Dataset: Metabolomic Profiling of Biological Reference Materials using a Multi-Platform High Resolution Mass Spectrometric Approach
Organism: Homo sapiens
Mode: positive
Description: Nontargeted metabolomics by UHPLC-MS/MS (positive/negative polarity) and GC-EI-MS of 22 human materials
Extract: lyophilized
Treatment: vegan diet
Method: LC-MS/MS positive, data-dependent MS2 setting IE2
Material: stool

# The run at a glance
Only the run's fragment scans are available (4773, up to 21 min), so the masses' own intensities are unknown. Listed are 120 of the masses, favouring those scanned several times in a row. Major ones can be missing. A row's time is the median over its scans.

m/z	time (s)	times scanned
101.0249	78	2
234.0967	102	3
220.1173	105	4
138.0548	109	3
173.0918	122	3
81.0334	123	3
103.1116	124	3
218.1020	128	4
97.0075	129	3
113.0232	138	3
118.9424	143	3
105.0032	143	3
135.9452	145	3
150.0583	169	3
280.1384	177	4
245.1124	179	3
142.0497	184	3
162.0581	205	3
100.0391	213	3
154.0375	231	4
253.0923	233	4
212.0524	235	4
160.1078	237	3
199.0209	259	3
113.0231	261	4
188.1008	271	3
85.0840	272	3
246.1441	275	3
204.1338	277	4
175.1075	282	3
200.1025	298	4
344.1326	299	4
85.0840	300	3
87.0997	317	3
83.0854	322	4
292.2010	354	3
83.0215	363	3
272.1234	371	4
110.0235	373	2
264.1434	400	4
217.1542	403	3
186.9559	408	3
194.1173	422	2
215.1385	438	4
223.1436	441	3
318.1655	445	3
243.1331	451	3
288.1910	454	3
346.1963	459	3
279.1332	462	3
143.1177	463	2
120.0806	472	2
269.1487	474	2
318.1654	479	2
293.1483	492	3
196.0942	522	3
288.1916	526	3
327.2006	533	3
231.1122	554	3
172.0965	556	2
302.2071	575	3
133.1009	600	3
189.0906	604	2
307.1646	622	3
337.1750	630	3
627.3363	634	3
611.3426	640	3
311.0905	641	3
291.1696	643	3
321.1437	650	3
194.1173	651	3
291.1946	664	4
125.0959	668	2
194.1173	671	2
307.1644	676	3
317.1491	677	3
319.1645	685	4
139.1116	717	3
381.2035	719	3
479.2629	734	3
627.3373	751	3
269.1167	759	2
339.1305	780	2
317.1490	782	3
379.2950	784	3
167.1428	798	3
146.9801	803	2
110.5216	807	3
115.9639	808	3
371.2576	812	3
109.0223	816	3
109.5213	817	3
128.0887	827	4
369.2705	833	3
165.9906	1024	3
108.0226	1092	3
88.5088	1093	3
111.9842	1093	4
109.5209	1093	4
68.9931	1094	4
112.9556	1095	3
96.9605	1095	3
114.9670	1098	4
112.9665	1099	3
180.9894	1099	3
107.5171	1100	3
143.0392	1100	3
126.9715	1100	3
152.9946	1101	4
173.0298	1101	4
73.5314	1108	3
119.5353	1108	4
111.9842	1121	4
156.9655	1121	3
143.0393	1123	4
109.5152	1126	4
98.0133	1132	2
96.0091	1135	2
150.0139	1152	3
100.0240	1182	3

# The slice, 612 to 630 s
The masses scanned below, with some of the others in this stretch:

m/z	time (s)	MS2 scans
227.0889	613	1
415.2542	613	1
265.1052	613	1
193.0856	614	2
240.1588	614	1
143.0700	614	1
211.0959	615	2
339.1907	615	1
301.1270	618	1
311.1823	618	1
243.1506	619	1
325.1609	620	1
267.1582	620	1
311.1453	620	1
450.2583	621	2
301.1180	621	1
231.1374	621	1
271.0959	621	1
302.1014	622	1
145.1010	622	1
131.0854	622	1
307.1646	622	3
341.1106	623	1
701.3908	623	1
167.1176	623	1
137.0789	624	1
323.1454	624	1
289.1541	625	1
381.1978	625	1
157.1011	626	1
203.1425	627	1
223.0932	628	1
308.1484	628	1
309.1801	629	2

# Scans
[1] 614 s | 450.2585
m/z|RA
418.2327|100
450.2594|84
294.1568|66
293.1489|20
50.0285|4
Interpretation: Ion formula probably C23H36N3O6+. A better scan would help confirm this. (p = 0.76).
Assigned peaks:
  293.1489 = C15H21N2O4+ (loss of C8H15NO2)
  294.1568 = C15H22N2O4+•
  418.2327 = C22H32N3O5+ (loss of CH4O)
  450.2594 = precursor

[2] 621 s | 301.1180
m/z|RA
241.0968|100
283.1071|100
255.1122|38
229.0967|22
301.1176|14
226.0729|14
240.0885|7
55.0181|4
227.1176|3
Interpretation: C16H17N2O4+; most likely C16H16N2O4 as [M+H]+. No structure assigned. (p = 0.92).
Candidates for C16H16N2O4 [M+H]+, with the chance of each:
  C=CC1=C(C)C(=CC2=NC(=O)C(CCC(=O)O)=C2C)NC1=O 0.10
  not listed 0.90
Assigned peaks:
  226.0729 = C13H10N2O2+•
  229.0967 = C13H13N2O2+ (loss of C3H4O2)
  241.0968 = C14H13N2O2+ (loss of C2H4O2)
  255.1122 = C15H15N2O2+ (loss of CH2O2)
  283.1071 = C16H15N2O3+ (loss of H2O)
  301.1176 = precursor

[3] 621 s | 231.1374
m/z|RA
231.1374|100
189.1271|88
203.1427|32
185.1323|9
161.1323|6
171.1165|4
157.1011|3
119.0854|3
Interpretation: Composition C15H19O2+; not identified further. (p = 1.00).
Assigned peaks:
  161.1323 = C12H17+ (loss of C3H2O2)
  171.1165 = C13H15+ (loss of C2H4O2)
  185.1323 = C14H17+ (loss of CH2O2)
  189.1271 = C13H17O+ (loss of C2H2O)
  203.1427 = C14H19O+ (loss of CO)
  231.1374 = precursor

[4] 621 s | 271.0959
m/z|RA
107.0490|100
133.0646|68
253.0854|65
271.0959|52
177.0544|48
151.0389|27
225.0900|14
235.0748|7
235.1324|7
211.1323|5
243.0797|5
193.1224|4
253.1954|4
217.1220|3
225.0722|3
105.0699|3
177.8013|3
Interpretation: Composition C16H15O4+; not identified further. (p = 1.00).
Assigned peaks:
  107.0490 = C7H7O+ (loss of C9H8O3)
  133.0646 = C9H9O+ (loss of C7H6O3)
  151.0389 = C8H7O3+ (loss of C8H8O)
  177.0544 = C10H9O3+ (loss of C6H6O)
  225.0900 = C15H13O2+ (loss of CH2O2)
  235.0748 = C16H11O2+ (loss of 2 H2O)
  253.0854 = C16H13O3+ (loss of H2O)
  271.0959 = precursor

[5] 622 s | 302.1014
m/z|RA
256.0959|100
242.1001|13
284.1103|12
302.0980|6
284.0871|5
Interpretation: C16H16NO5+; most likely C16H15NO5 as [M+H]+. No structure assigned. (p = 0.86).
Assigned peaks:
  256.0959 = C15H14NO3+ (loss of CH2O2)

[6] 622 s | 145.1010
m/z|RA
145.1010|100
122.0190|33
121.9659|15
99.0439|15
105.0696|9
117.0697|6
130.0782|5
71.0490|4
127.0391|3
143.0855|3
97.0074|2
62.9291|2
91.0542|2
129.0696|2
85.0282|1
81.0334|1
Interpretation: Ion formula probably C11H13+.

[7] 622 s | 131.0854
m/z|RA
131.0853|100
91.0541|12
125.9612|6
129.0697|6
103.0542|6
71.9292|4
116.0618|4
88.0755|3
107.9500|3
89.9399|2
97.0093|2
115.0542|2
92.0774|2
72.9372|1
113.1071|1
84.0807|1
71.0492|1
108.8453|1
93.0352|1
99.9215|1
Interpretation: Mass differences fit C2H4 to 103.0542. Small ions: 129.0697 C10H9+, 115.0542 C9H7+, 103.0542 C8H7+, 91.0541 C7H7+. Often a marker: 91.0541 (benzyl or tropylium); isomers are possible. No formula scored well. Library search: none.

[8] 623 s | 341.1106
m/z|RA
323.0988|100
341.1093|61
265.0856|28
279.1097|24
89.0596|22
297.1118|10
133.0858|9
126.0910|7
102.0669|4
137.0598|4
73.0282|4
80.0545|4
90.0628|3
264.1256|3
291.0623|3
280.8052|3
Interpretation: C16H18N2NaO5+; most likely C16H18N2O5 as [M+Na]+. No structure assigned. This ion alone may not settle the call. (p = 0.84).
Assigned peaks:
  89.0596 = C4H9O2+
  126.0910 = C7H12NO+
  133.0858 = C6H13O3+
  279.1097 = C15H16N2NaO2+ (loss of CH2O3)
  323.0988 = C16H16N2NaO4+ (loss of H2O)
  341.1093 = precursor

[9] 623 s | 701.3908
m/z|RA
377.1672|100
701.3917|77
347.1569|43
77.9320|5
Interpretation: Ion formula probably C30H62NaO16+. This ion alone may not settle the call.

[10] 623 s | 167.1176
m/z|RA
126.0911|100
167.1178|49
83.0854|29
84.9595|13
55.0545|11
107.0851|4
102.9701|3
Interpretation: Composition C9H15N2O+; not identified further. (p = 1.00).
Assigned peaks:
  55.0545 = C4H7+ (loss of C5H8N2O)
  83.0854 = C6H11+ (loss of C3H4N2O)
  126.0911 = C7H12NO+ (loss of C2H3N)
  167.1178 = precursor

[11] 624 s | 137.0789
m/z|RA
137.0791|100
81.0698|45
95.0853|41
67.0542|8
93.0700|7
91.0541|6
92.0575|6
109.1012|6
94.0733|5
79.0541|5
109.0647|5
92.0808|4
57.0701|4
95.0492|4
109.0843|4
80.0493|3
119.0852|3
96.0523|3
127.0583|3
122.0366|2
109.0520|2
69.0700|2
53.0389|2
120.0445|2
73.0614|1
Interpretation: Ion formula probably C8H10NO+. The selected precursor is its M+1 isotope peak. (p = 0.77)

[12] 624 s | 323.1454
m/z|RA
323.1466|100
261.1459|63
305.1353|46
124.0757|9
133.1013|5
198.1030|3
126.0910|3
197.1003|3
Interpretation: C15H24NaO6+; most likely C15H24O6 as [M+Na]+. No structure assigned. (p = 0.93).
Assigned peaks:
  133.1013 = C10H13+ (loss of C5H11NaO6)
  261.1459 = C14H22NaO3+ (loss of CH2O3)
  305.1353 = C15H22NaO5+ (loss of H2O)
  323.1466 = precursor

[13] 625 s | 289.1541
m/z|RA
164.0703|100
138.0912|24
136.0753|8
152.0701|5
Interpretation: Composition C16H21N2O3+; not identified further. (p = 1.00).
Assigned peaks:
  136.0753 = C8H10NO+ (loss of C8H11NO2)
  138.0912 = C8H12NO+ (loss of C8H9NO2)
  152.0701 = C8H10NO2+ (loss of C8H11NO)
  164.0703 = C9H10NO2+ (loss of C7H11NO)

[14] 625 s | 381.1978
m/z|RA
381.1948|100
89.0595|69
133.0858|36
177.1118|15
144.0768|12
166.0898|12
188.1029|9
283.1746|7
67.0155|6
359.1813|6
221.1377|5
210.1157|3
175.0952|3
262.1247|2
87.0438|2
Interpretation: Small ions: 144.0768 C5H10N3O2+, 133.0858 C6H13O3+, 89.0595 C4H9O2+. Often a marker: 133.0858 (polyethylene glycol unit), 89.0595 (polyethylene glycol unit); isomers are possible. No formula scored well. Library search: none.

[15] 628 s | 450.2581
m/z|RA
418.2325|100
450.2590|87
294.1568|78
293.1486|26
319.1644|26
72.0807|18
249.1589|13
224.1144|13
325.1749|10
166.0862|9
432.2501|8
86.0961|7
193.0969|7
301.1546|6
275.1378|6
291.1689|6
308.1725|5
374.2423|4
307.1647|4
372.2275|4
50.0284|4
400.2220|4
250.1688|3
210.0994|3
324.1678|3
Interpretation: Ion formula probably C23H36N3O6+. (p = 0.79).
Assigned peaks:
  72.0807 = C4H10N+
  86.0961 = C5H12N+
  166.0862 = C9H12NO2+
  193.0969 = C10H13N2O2+
  224.1144 = C11H16N2O3+•
  249.1589 = C14H21N2O2+
  275.1378 = C15H19N2O3+ (loss of C8H17NO3)
  291.1689 = C16H23N2O3+ (loss of C7H13NO3)
  293.1486 = C15H21N2O4+ (loss of C8H15NO2)
  294.1568 = C15H22N2O4+•
  301.1546 = C17H21N2O3+ (loss of C6H15NO3)
  307.1647 = C16H23N2O4+ (loss of C7H13NO2)
  319.1644 = C17H23N2O4+ (loss of C6H13NO2)
  325.1749 = C16H25N2O5+ (loss of C7H11NO)
  372.2275 = C21H30N3O3+ (loss of C2H6O3)
  374.2423 = C21H32N3O3+ (loss of C2H4O3)
  418.2325 = C22H32N3O5+ (loss of CH4O)
  432.2501 = C23H34N3O5+ (loss of H2O)
  450.2590 = precursor

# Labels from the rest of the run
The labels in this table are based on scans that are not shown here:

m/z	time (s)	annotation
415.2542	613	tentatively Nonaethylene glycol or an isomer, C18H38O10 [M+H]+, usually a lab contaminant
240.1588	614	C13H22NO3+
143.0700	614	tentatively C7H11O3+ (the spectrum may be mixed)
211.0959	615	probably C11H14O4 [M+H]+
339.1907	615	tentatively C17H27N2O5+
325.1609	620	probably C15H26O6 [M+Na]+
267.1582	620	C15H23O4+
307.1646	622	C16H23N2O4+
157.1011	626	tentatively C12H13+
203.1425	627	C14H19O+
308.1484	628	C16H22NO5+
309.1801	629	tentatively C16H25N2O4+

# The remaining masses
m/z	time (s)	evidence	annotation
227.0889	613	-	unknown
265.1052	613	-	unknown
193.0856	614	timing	probably [M+H-H2O]+ of the molecule that gives 211.0959 (C11H14O4)
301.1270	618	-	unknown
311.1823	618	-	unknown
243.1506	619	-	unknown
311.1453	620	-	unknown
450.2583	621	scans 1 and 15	tentatively C23H36N3O6+
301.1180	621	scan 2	probably C16H16N2O4 [M+H]+
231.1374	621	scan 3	C15H19O2+
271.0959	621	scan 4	C16H15O4+
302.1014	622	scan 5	probably C16H15NO5 [M+H]+
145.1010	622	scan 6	tentatively C11H13+
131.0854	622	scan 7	unknown
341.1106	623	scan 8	probably C16H18N2O5 [M+Na]+
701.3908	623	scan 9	tentatively C30H62NaO16+
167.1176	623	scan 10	C9H15N2O+
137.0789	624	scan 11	perhaps an isotope peak of C8H10NO+
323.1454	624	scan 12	probably C15H24O6 [M+Na]+
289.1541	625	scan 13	C16H21N2O3+
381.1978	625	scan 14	unknown
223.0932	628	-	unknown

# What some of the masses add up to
- At 615 s, 2 masses probably come from one molecule, C11H14O4: 211.0959 [M+H]+ and 193.0856 [M+H-H2O]+.